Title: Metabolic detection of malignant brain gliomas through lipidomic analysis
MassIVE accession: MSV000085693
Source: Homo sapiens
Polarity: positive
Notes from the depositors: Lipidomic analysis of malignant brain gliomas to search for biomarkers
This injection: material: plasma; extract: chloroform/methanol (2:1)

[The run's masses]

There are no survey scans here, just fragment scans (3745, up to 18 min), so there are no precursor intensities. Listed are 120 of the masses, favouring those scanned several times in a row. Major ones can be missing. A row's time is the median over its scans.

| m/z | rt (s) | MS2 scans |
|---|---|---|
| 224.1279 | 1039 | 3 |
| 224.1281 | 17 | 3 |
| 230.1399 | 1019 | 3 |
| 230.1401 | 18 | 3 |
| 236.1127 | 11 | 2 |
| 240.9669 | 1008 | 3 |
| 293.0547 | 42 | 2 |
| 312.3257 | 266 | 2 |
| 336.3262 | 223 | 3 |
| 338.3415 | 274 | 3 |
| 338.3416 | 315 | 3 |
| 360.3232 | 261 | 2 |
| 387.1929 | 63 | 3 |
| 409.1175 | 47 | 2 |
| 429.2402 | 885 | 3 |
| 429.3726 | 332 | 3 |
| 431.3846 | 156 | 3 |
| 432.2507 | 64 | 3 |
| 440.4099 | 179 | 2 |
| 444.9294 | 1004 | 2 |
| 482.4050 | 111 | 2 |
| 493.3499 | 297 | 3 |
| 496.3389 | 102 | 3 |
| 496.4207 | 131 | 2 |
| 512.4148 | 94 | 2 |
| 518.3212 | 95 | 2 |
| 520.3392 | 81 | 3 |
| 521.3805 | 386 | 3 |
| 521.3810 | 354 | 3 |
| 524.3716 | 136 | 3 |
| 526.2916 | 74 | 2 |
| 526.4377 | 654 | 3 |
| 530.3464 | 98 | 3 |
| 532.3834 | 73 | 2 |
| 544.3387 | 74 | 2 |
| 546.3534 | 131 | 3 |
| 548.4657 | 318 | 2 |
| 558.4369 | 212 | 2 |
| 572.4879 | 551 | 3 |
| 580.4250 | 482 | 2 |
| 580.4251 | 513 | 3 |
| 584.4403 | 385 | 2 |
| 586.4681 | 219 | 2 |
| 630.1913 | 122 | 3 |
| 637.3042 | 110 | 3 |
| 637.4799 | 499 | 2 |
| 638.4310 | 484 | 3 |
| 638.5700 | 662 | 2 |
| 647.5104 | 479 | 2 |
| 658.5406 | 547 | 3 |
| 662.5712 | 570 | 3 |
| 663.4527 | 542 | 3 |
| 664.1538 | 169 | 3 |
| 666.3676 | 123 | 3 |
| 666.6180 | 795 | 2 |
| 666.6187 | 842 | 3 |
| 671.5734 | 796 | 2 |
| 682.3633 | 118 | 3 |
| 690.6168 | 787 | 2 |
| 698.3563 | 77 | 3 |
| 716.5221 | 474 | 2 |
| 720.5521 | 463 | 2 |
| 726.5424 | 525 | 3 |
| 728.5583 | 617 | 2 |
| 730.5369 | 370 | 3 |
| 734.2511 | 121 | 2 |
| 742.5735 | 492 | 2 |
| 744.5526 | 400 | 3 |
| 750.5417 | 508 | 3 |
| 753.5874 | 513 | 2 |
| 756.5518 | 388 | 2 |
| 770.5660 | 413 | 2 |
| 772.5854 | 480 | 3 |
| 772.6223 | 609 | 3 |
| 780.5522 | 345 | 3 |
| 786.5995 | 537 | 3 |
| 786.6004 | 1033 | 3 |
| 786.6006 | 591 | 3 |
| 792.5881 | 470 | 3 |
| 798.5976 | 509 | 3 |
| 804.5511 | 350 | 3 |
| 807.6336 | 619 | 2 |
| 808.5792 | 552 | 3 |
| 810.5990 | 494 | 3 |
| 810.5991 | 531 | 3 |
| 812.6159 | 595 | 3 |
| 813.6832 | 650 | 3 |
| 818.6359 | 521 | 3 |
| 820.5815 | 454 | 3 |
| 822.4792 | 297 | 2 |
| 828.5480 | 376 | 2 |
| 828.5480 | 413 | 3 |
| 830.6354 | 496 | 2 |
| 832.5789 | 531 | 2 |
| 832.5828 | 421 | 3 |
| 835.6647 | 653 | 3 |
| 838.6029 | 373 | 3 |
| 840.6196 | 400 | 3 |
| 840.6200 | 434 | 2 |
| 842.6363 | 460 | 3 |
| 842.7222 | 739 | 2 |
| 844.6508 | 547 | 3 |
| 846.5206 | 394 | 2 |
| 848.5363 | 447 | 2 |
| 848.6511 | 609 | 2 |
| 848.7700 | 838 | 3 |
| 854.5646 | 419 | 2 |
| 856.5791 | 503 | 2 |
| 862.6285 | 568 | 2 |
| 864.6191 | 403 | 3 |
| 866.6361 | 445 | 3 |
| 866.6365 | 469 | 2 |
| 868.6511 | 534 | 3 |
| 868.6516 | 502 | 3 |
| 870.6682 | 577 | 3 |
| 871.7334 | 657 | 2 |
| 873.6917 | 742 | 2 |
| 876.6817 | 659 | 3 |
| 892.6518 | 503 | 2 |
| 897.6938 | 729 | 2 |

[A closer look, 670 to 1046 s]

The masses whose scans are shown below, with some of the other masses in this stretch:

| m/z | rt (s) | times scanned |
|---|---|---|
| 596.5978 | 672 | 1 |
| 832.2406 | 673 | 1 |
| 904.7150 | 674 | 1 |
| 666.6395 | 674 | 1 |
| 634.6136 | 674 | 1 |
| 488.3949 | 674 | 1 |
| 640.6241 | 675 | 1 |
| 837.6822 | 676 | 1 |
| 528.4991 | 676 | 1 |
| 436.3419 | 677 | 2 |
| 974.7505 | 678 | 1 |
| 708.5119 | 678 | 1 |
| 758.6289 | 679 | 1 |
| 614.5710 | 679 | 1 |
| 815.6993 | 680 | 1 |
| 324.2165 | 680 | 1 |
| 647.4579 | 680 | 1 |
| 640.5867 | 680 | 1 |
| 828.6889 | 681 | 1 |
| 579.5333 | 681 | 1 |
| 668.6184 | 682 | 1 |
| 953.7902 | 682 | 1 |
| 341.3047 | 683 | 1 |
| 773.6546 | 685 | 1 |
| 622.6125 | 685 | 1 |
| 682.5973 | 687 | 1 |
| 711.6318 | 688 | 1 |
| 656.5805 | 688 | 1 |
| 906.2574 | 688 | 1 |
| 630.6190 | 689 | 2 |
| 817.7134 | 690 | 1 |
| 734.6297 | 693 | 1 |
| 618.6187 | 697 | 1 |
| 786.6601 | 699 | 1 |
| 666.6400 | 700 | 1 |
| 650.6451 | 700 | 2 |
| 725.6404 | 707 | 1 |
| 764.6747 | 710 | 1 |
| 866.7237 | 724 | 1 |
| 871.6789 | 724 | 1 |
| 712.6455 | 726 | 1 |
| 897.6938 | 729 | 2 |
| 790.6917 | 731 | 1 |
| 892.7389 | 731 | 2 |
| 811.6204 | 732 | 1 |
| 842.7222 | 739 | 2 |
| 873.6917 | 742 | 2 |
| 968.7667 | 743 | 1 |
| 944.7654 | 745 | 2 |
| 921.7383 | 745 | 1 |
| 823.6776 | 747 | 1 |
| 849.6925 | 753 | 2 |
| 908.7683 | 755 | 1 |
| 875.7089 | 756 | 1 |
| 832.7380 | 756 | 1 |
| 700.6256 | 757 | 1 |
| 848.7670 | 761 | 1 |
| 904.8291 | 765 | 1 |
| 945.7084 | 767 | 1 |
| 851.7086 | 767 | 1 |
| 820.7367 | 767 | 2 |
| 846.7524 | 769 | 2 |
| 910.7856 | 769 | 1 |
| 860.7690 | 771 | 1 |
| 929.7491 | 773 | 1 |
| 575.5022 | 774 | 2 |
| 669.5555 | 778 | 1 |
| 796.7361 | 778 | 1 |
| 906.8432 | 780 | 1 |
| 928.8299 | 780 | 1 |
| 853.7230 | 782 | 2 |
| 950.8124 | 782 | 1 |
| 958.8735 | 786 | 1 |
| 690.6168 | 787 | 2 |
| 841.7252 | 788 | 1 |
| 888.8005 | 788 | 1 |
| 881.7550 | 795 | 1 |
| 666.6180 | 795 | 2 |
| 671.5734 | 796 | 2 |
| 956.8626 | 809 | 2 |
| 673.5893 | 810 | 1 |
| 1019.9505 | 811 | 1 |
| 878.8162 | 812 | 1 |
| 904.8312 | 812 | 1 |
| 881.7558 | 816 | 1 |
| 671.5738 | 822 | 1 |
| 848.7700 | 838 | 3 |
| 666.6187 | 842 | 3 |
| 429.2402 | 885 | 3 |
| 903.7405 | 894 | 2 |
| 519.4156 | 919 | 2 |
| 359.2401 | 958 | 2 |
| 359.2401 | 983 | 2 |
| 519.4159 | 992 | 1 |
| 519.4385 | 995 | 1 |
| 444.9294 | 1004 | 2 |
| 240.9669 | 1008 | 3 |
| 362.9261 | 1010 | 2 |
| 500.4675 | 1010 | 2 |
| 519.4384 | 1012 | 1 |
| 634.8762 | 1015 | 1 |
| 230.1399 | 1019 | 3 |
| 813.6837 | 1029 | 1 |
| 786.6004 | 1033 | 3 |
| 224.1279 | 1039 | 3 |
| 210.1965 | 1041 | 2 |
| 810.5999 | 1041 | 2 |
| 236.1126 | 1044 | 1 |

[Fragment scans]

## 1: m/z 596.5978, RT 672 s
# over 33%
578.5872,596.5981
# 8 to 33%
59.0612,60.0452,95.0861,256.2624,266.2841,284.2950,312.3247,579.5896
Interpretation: Likely formula C38H77NO3 ([M+H]+, ion C38H78NO3+). Confidence 0.97. Class: Sphingolipids.
Annotated peaks:
  60.0452 C2H6NO+
  95.0861 C7H11+
  266.2841 C18H36N+
  284.2950 C18H38NO+
  578.5872 C38H76NO2+
  596.5981 precursor

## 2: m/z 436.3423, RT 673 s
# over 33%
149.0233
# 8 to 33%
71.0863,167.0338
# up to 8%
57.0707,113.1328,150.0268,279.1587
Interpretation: Likely formula C26H42O4 ([M+NH4]+, ion C26H46NO4+). Confidence 0.93. Class: Benzene and substituted derivatives.
Annotated peaks:
  57.0707 C4H9+
  71.0863 C5H11+
  149.0233 C8H5O3+
  167.0338 C8H7O4+
  279.1587 C16H23O4+
Ranked candidates for C26H42O4 [M+NH4]+:
  11% Dinonyl phthalate, CCCCCCCCCOC(=O)c1ccccc1C(=O)OCCCCCCCCC
  5% Octyl decyl phthalate, CCCCCCCCCCOC(=O)c1ccccc1C(=O)OCCCCCCCC
  4% 1-O-heptyl 2-O-undecyl benzene-1,2-dicarboxylate, CCCCCCCCCCCOC(=O)c1ccccc1C(=O)OCCCCCCC
  3% bis(2-ethylheptyl) benzene-1,2-dicarboxylate, CCCCCC(CC)COC(=O)c1ccccc1C(=O)OCC(CC)CCCCC
  77% other

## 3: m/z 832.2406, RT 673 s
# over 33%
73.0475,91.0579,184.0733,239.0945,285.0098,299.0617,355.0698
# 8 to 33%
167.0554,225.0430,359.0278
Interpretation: Reads as siloxane background ion. Confidence 0.95.

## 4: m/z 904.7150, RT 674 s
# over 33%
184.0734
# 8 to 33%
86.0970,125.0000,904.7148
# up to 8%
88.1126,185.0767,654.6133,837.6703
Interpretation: Likely formula C54H98NO7P ([M+H]+, ion C54H99NO7P+). Confidence 0.88.
Annotated peaks:
  86.0970 C5H12N+
  125.0000 C2H6O4P+
  184.0734 C5H15NO4P+
  904.7148 precursor

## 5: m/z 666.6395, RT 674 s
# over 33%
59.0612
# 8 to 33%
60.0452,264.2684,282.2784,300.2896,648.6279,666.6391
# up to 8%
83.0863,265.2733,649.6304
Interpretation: Composition C42H84NO4+; not identified further. Much of the strong signal is not assigned to this ion.

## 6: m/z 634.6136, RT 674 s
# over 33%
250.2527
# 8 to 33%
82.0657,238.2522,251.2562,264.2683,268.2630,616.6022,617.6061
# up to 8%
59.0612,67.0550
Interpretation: Likely formula C41H79NO3 ([M+H]+, ion C41H80NO3+). Confidence 0.95. Class: Sphingolipids.
Annotated peaks:
  67.0550 C5H7+
  82.0657 C5H8N+
  250.2527 C17H32N+
  264.2683 C18H34N+
  268.2630 C17H34NO+
  616.6022 C41H78NO2+

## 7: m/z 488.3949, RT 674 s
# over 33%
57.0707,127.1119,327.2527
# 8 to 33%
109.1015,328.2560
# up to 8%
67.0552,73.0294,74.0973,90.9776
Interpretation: Tentative composition C27H54NO6+.
Annotated peaks:
  57.0707 C4H9+
  67.0552 C5H7+
  109.1015 C8H13+
  127.1119 C8H15O+
  327.2527 C19H35O4+

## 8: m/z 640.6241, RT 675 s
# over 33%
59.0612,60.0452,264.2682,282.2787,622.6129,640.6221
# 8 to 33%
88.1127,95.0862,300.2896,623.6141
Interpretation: Tentatively the lipid Cer 40:0;O3 (C40H81NO4, [M+H]+). Confidence 0.61.
Annotated peaks:
  60.0452 C2H6NO+
  88.1127 C5H14N+
  95.0862 C7H11+
  264.2682 C18H34N+
  282.2787 C18H36NO+
  300.2896 C18H38NO2+
  622.6129 C40H80NO3+
  640.6221 precursor

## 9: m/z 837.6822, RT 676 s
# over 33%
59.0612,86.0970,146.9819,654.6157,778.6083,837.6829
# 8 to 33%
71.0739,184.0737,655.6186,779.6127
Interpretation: Likely formula C47H95N2O6P ([M+Na]+, ion C47H95N2NaO6P+). Confidence 0.75. Class: Sphingolipids.
Annotated peaks:
  59.0612 C2H7N2+
  86.0970 C5H12N+
  146.9819 C2H5NaO4P+
  778.6083 C44H86NNaO6P+
  837.6829 precursor

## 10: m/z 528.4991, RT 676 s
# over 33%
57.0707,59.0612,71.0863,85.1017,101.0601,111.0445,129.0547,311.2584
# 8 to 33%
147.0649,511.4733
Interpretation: Likely formula C32H62O4 ([M+NH4]+, ion C32H66NO4+). Confidence 0.90. Class: Fatty Acyls.
Annotated peaks:
  57.0707 C4H9+
  71.0863 C5H11+
  85.1017 C6H13+
  101.0601 C5H9O2+
  111.0445 C6H7O2+
  129.0547 C6H9O3+
  147.0649 C6H11O4+
  511.4733 C32H63O4+
Ranked candidates for C32H62O4 [M+NH4]+:
  16% bis(11-methyldodecyl) hexanedioate, CC(C)CCCCCCCCCCOC(=O)CCCCC(=O)OCCCCCCCCCCC(C)C
  12% ditridecyl hexanedioate, CCCCCCCCCCCCCOC(=O)CCCCC(=O)OCCCCCCCCCCCCC
  72% other

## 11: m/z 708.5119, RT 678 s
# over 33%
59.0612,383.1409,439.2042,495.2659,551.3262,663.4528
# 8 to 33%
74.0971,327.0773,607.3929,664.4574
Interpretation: Low-mass fragments fit 74.0971 C4H12N+, 59.0612 C2H7N2+.

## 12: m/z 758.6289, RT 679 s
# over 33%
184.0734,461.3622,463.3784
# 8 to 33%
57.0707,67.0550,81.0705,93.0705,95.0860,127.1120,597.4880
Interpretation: Formula only (level 4): ion C47H84NO6+; adduct uncertain.
Annotated peaks:
  57.0707 C4H9+
  67.0550 C5H7+
  81.0705 C6H9+
  93.0705 C7H9+
  95.0860 C7H11+
  127.1120 C8H15O+
  461.3622 C29H49O4+
  463.3784 C29H51O4+
  597.4880 C39H65O4+

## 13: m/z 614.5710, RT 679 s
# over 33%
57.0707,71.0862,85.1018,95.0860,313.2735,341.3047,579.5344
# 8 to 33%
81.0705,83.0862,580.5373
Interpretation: diacylglycerol; DG 16:0_18:0; C37H72O5; [M+NH4]+.
Annotated peaks:
  57.0707 C4H9+
  71.0862 C5H11+
  81.0705 C6H9+
  83.0862 C6H11+
  85.1018 C6H13+
  95.0860 C7H11+
  313.2735 C19H37O3+
  341.3047 C21H41O3+
  579.5344 C37H71O4+

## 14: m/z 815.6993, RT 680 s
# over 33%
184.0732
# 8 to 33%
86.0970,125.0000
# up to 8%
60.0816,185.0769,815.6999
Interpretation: Appears at about the same time as scan 9, and the two masses fit one molecule, C47H95N2O6P, as [M+Na]+ there and [M+H]+ here. [M+H]+ of SM 42:1;O2, C47H95N2O6P (rule-based lipid annotation). Only the total of carbons and double bonds is known.
Annotated peaks:
  86.0970 C5H12N+
  125.0000 C2H6O4P+
  184.0732 C5H15NO4P+
  815.6999 precursor

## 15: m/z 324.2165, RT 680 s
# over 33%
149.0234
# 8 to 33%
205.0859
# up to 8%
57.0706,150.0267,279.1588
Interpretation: [M+NH4]+ of C18H26O4; a weak lead is 2-O-(3-methylbutyl) 1-O-pentyl benzene-1,2-dicarboxylate, CCCCCOC(=O)c1ccccc1C(=O)OCCC(C)C or something close to it. Confidence 0.51. Class: Benzene and substituted derivatives.
Annotated peaks:
  149.0234 C8H5O3+

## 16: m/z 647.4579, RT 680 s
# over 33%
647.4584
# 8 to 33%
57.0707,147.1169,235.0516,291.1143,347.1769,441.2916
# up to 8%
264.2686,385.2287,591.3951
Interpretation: [M+H]+ of C42H63O3P; best candidate, uncertain: Irgafos 168, CC(C)(C)c1ccc(OP(Oc2ccc(C(C)(C)C)cc2C(C)(C)C)Oc2ccc(C(C)(C)C)cc2C(C)(C)C)c(C(C)(C)C)c1. Confidence 0.50. Class: Benzene and substituted derivatives.
Annotated peaks:
  57.0707 C4H9+
  147.1169 C11H15+
  235.0516 C12H12O3P+
  291.1143 C16H20O3P+
  347.1769 C20H28O3P+
  591.3951 C38H56O3P+
  647.4584 precursor
Ranked candidates for C42H63O3P [M+H]+:
  50% Irgafos 168, CC(C)(C)c1ccc(OP(Oc2ccc(C(C)(C)C)cc2C(C)(C)C)Oc2ccc(C(C)(C)C)cc2C(C)(C)C)c(C(C)(C)C)c1
  7% tris(3,5-ditert-butylphenyl) phosphite, CC(C)(C)c1cc(OP(Oc2cc(C(C)(C)C)cc(C(C)(C)C)c2)Oc2cc(C(C)(C)C)cc(C(C)(C)C)c2)cc(C(C)(C)C)c1
  43% other

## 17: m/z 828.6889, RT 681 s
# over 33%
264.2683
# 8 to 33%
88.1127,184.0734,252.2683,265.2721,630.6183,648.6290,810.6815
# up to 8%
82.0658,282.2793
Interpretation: Likely formula C48H93NO9 ([M+H]+, ion C48H94NO9+). Confidence 0.97. Class: Sphingolipids.
Annotated peaks:
  82.0658 C5H8N+
  88.1127 C5H14N+
  252.2683 C17H34N+
  264.2683 C18H34N+
  282.2793 C18H36NO+
  630.6183 C42H80NO2+
  648.6290 C42H82NO3+
  810.6815 C48H92NO8+
Ranked candidates for C48H93NO9 [M+H]+:
  21% CCCCCCCCCCCCCC=CC(O)C(COC1OC(CO)C(O)C(O)C1O)NC(=O)OCCCCCCCCCCCCCCCCCCCCCCC
  79% other

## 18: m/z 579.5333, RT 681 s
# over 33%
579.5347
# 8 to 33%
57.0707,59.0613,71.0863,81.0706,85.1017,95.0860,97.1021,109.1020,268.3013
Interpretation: Comes out with scan 13, and the two masses fit one molecule, C37H72O5, as [M+NH4]+ there and [M+H-H2O]+ here. That would make the ion C37H71O4+.
Annotated peaks:
  57.0707 C4H9+
  71.0863 C5H11+
  81.0706 C6H9+
  85.1017 C6H13+
  95.0860 C7H11+
  97.1021 C7H13+
  109.1020 C8H13+
  579.5347 precursor

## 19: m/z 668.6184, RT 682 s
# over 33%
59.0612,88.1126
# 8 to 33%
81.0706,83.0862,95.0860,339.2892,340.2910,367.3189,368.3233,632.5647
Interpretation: Composition C41H82NO5+; not identified further. Confidence 0.99. Class: Glycerolipids.
Annotated peaks:
  81.0706 C6H9+
  83.0862 C6H11+
  95.0860 C7H11+
  339.2892 C21H39O3+

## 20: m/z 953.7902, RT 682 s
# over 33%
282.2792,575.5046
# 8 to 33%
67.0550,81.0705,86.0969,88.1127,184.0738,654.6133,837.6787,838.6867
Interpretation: Tentative composition C59H105N2O7+. Another ion of the same compound would help confirm this. Confidence 0.60.
Annotated peaks:
  67.0550 C5H7+
  81.0705 C6H9+
  86.0969 C5H12N+
  88.1127 C5H14N+
  282.2792 C18H36NO+
  654.6133 C48H78+•
  837.6787 C52H89N2O6+

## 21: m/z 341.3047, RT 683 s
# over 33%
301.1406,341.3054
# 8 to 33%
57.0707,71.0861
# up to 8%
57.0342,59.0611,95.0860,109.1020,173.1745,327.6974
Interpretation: Composition C21H41O3+; not identified further. Much of the strong signal is not assigned to this ion.

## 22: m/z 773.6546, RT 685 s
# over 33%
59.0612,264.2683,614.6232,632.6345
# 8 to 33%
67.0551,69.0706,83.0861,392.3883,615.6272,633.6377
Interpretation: Composition C44H90N2O6P+; not identified further. Confidence 0.99. Class: Organic phosphoric acids and derivatives.
Annotated peaks:
  59.0612 C2H7N2+
  67.0551 C5H7+
  69.0706 C5H9+
  83.0861 C6H11+
  264.2683 C18H34N+
  392.3883 C26H50NO+
  614.6232 C42H80NO+
  632.6345 C42H82NO2+

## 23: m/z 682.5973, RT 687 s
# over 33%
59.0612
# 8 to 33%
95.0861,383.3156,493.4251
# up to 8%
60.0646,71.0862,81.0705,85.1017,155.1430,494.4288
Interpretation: Lipid: TG 38:1 (C41H76O6, [M+NH4]+). Sum composition; the individual chains are not resolved.
Annotated peaks:
  71.0862 C5H11+
  81.0705 C6H9+
  85.1017 C6H13+
  95.0861 C7H11+
  155.1430 C10H19O+
  383.3156 C23H43O4+
  493.4251 C31H57O4+

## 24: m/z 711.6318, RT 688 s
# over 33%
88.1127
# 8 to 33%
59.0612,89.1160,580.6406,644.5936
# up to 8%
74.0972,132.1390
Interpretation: Low-mass fragments fit 88.1127 C5H14N+, 59.0612 C2H7N2+.

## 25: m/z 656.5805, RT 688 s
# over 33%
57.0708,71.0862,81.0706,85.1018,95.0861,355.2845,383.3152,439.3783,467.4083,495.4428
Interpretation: Composition C39H78NO6+; not identified further. Confidence 1.00. Class: Glycerolipids.
Annotated peaks:
  57.0708 C4H9+
  71.0862 C5H11+
  81.0706 C6H9+
  85.1018 C6H13+
  95.0861 C7H11+
  355.2845 C21H39O4+
  383.3152 C23H43O4+
  439.3783 C27H51O4+
  467.4083 C29H55O4+
  495.4428 C31H59O4+

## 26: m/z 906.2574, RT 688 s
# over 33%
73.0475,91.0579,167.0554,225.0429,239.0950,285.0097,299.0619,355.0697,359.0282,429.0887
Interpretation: Reads as siloxane background ion. Confidence 0.95.

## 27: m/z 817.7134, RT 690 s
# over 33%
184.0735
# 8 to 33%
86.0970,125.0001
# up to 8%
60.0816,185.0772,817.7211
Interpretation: Fragments are those of a sphingomyelin. Mass fits SM 42:0;O2, C47H97N2O6P, as [M+H]+. Only the total of carbons and double bonds is known.
Annotated peaks:
  86.0970 C5H12N+
  125.0001 C2H6O4P+
  184.0735 C5H15NO4P+
  817.7211 precursor

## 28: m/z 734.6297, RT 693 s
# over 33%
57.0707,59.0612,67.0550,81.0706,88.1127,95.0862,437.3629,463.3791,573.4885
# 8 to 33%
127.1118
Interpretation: Composition C45H84NO6+; not identified further. Confidence 0.99. Class: Glycerolipids.
Annotated peaks:
  57.0707 C4H9+
  67.0550 C5H7+
  81.0706 C6H9+
  95.0862 C7H11+
  127.1118 C8H15O+
  437.3629 C27H49O4+
  463.3791 C29H51O4+
  573.4885 C37H65O4+

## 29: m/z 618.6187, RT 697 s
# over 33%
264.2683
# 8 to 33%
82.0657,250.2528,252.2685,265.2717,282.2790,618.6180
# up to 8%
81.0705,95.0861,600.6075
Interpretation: [M+H-H2O]+ of Cer 18:1;O2/23:0, C41H81NO3 (rule-based lipid annotation). Double-bond positions are not determined.
Annotated peaks:
  82.0657 C5H8N+
  250.2528 C17H32N+
  252.2685 C17H34N+
  264.2683 C18H34N+
  282.2790 C18H36NO+
  600.6075 C41H78NO+
  618.6180 precursor

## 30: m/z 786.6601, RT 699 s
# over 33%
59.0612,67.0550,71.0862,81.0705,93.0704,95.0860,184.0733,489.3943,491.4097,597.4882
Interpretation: Lipid: TG 46:5 (C49H84O6, [M+NH4]+).
Annotated peaks:
  67.0550 C5H7+
  71.0862 C5H11+
  81.0705 C6H9+
  93.0704 C7H9+
  95.0860 C7H11+
  489.3943 C31H53O4+
  491.4097 C31H55O4+
  597.4882 C39H65O4+

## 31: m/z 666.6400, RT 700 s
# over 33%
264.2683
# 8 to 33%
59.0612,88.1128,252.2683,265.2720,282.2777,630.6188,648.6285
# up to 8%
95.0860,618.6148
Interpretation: Tentative: Cer 42:1;O3 (C42H83NO4, [M+H]+). Belongs to ceramide.
Annotated peaks:
  252.2683 C17H34N+
  264.2683 C18H34N+
  630.6188 C42H80NO2+
  648.6285 C42H82NO3+

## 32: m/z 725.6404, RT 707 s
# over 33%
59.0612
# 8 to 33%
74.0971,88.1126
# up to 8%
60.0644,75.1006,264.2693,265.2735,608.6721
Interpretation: Low-mass fragments fit 88.1126 C5H14N+, 74.0971 C4H12N+, 59.0612 C2H7N2+.

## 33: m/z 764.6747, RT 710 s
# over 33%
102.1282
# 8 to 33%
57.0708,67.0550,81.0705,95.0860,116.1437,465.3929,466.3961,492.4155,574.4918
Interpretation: Tentative composition C47H90NO6+. Confidence 0.56.
Annotated peaks:
  57.0708 C4H9+
  67.0550 C5H7+
  81.0705 C6H9+
  95.0860 C7H11+
  465.3929 C29H53O4+

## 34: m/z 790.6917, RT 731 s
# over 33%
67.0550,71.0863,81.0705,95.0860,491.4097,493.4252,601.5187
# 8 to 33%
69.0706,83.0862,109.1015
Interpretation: Lipid: TG 46:3 (C49H88O6, [M+NH4]+).
Annotated peaks:
  67.0550 C5H7+
  69.0706 C5H9+
  71.0863 C5H11+
  81.0705 C6H9+
  83.0862 C6H11+
  95.0860 C7H11+
  109.1015 C8H13+
  491.4097 C31H55O4+
  493.4252 C31H57O4+
  601.5187 C39H69O4+

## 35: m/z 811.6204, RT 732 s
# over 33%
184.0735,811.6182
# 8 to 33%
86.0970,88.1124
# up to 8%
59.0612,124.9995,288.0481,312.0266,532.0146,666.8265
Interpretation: Appears at about the same time as scan 34, and the two masses fit one molecule, C49H88O6, as [M+NH4]+ there and [M+K]+ here. Without that clue: Low-mass fragments fit 88.1124 C5H14N+, 86.0970 C5H12N+, 59.0612 C2H7N2+.

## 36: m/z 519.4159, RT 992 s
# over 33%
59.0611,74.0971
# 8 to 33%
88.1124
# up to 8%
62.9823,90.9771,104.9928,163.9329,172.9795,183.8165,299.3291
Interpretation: Tentative formulas, best first: C31H55N2O4+, score 0.62. If right, neutral C31H54N2O4, [M+H]+. Under C31H55N2O4+: peaks explained: 88.1124 C5H14N+, 74.0971 C4H12N+, 59.0611 C2H7N2+.

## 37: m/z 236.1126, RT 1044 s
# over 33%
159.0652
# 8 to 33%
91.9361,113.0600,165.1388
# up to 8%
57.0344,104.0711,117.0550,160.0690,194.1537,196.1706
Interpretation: Likely triacetin, CC(=O)OCC(COC(C)=O)OC(C)=O or a close isomer (C9H14O6, [M+NH4]+). Confidence 0.82.
Annotated peaks:
  57.0344 C3H5O+
  113.0600 C6H9O2+
  159.0652 C7H11O4+
Ranked candidates for C9H14O6 [M+NH4]+:
  41% triacetin, CC(=O)OCC(COC(C)=O)OC(C)=O
  4% 1,1-diacetyloxypropan-2-yl acetate, CC(=O)OC(C)C(OC(C)=O)OC(C)=O
  55% other

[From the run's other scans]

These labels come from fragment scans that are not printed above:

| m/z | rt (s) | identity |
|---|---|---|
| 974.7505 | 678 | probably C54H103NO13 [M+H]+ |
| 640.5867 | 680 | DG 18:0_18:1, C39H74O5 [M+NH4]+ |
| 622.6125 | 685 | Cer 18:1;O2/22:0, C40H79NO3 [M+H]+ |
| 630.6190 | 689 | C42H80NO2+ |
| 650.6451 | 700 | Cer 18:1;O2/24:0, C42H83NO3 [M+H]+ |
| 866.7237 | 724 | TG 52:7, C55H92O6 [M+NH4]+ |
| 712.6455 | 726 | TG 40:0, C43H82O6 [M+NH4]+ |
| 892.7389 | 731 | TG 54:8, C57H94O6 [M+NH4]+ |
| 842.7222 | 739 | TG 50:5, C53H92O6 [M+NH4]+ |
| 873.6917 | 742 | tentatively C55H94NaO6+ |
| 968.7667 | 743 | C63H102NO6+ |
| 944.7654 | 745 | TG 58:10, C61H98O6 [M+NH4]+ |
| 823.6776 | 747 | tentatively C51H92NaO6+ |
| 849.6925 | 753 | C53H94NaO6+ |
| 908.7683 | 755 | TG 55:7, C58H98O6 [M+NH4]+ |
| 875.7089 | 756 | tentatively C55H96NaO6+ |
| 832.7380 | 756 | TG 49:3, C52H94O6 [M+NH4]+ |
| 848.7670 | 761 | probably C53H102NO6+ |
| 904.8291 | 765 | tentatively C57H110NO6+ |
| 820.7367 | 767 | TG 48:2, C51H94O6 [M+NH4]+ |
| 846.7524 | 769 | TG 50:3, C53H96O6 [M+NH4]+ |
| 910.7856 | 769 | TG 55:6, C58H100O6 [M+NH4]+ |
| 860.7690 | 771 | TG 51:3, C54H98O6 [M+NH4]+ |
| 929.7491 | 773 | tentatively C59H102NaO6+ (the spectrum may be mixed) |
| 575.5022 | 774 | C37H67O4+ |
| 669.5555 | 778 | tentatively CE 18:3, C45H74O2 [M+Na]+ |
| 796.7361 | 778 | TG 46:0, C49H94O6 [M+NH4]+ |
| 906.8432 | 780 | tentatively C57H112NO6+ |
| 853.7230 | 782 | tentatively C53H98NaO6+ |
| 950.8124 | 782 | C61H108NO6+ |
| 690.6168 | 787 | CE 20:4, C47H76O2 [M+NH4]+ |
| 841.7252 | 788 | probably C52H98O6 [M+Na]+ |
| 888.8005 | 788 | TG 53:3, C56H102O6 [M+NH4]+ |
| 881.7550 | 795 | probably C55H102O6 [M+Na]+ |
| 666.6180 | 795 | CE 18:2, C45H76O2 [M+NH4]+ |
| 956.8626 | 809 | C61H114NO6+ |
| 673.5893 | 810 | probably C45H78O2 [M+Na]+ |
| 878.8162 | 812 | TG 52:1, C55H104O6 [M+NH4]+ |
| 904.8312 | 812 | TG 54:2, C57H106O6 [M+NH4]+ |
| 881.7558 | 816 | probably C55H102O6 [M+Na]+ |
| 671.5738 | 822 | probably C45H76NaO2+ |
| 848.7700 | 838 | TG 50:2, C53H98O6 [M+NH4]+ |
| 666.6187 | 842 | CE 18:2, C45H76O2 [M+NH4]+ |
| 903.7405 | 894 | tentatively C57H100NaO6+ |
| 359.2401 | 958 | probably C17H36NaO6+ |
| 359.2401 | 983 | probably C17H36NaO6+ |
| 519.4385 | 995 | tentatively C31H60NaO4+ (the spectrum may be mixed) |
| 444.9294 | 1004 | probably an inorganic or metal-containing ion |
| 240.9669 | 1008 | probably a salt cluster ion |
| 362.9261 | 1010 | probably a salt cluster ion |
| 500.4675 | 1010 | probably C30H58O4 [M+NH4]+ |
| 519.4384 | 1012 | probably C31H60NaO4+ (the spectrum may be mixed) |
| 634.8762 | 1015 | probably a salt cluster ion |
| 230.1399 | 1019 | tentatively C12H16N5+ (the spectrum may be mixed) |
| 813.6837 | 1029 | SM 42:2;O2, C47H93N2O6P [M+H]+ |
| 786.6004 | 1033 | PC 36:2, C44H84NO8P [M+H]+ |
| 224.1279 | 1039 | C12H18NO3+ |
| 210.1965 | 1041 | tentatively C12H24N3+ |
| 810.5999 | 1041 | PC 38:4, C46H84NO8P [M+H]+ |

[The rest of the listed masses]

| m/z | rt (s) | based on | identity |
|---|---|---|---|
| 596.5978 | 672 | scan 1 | probably C38H77NO3 [M+H]+ |
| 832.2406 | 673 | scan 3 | probably a siloxane background ion |
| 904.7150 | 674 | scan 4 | probably C54H98NO7P [M+H]+ |
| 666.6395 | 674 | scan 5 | probably C42H84NO4+ (the spectrum may be mixed) |
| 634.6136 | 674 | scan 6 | probably C41H79NO3 [M+H]+ |
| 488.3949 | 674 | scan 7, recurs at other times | tentatively C27H54NO6+ (perhaps background, or a peak's tail) |
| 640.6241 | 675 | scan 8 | tentatively Cer 40:0;O3, C40H81NO4 [M+H]+ |
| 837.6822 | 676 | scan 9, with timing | probably [M+Na]+ of the molecule that gives 815.6993 (SM 42:1;O2) |
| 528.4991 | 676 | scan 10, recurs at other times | probably C32H62O4 [M+NH4]+ (perhaps background, or a peak's tail) |
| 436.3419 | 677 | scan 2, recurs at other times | probably C26H42O4 [M+NH4]+ (perhaps background, or a peak's tail) |
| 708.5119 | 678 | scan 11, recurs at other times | unknown (perhaps background, or a peak's tail) |
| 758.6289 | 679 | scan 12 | C47H84NO6+ |
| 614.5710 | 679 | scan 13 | DG 16:0_18:0, C37H72O5 [M+NH4]+ |
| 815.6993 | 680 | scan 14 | SM 42:1;O2, C47H95N2O6P [M+H]+ |
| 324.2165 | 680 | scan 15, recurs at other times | tentatively 2-O-(3-methylbutyl) 1-O-pentyl benzene-1,2-dicarboxylate or an isomer, C18H26O4 [M+NH4]+, usually a lab contaminant (perhaps background, or a peak's tail) |
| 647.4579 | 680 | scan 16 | tentatively Irgafos 168, C42H63O3P [M+H]+, usually a lab contaminant |
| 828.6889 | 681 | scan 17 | probably C48H93NO9 [M+H]+ |
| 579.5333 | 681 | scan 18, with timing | probably [M+H-H2O]+ of the molecule that gives 614.5710 (DG 16:0_18:0) |
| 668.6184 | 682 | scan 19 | C41H82NO5+ |
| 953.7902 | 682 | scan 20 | tentatively C59H105N2O7+ |
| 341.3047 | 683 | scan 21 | probably C21H41O3+ (the spectrum may be mixed) |
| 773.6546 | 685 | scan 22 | C44H90N2O6P+ |
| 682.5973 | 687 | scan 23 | TG 38:1, C41H76O6 [M+NH4]+ |
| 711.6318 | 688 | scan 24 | unknown |
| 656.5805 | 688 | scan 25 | C39H78NO6+ |
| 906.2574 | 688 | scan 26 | probably a siloxane background ion |
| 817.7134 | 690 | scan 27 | SM 42:0;O2, C47H97N2O6P [M+H]+ |
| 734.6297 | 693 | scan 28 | C45H84NO6+ |
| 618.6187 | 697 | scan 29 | Cer 18:1;O2/23:0, C41H81NO3 [M+H-H2O]+ |
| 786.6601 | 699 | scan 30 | TG 46:5, C49H84O6 [M+NH4]+ |
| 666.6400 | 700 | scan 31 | tentatively Cer 42:1;O3 or an isomer, C42H83NO4 [M+H]+ |
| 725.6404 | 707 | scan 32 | unknown |
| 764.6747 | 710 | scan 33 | tentatively C47H90NO6+ |
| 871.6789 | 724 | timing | probably [M+Na]+ of the molecule that gives 866.7237 (TG 52:7) |
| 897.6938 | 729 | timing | probably [M+Na]+ of the molecule that gives 892.7389 (TG 54:8) |
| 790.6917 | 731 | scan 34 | TG 46:3, C49H88O6 [M+NH4]+ |
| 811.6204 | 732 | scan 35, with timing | probably [M+K]+ of the molecule that gives 790.6917 (TG 46:3) |
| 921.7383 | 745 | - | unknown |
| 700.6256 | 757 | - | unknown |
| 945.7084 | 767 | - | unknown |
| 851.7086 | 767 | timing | probably [M+Na]+ of the molecule that gives 846.7524 (TG 50:3) |
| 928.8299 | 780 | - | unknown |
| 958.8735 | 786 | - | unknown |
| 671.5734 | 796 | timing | probably [M+Na]+ of the molecule that gives 666.6180 (CE 18:2) |
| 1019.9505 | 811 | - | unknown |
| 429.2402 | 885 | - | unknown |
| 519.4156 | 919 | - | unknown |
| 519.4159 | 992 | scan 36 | unknown |
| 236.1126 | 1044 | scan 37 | likely triacetin or an isomer, C9H14O6 [M+NH4]+ |

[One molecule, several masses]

- At 679 s, 2 masses probably come from one molecule, DG 16:0_18:0 (C37H72O5): 614.5710 [M+NH4]+ and 579.5333 [M+H-H2O]+.
- At 680 s, 2 masses probably come from one molecule, SM 42:1;O2 (C47H95N2O6P): 815.6993 [M+H]+ and 837.6822 [M+Na]+.
- At 724 s, 2 masses probably come from one molecule, TG 52:7 (C55H92O6): 866.7237 [M+NH4]+ and 871.6789 [M+Na]+.
- At 731 s, 2 masses probably come from one molecule, TG 46:3 (C49H88O6): 790.6917 [M+NH4]+ and 811.6204 [M+K]+.
- At 731 s, 2 masses probably come from one molecule, TG 54:8 (C57H94O6): 892.7389 [M+NH4]+ and 897.6938 [M+Na]+.
- At 769 s, 2 masses probably come from one molecule, TG 50:3 (C53H96O6): 846.7524 [M+NH4]+ and 851.7086 [M+Na]+.
- At 795 s, 2 masses probably come from one molecule, CE 18:2 (C45H76O2): 666.6180 [M+NH4]+ and 671.5734 [M+Na]+.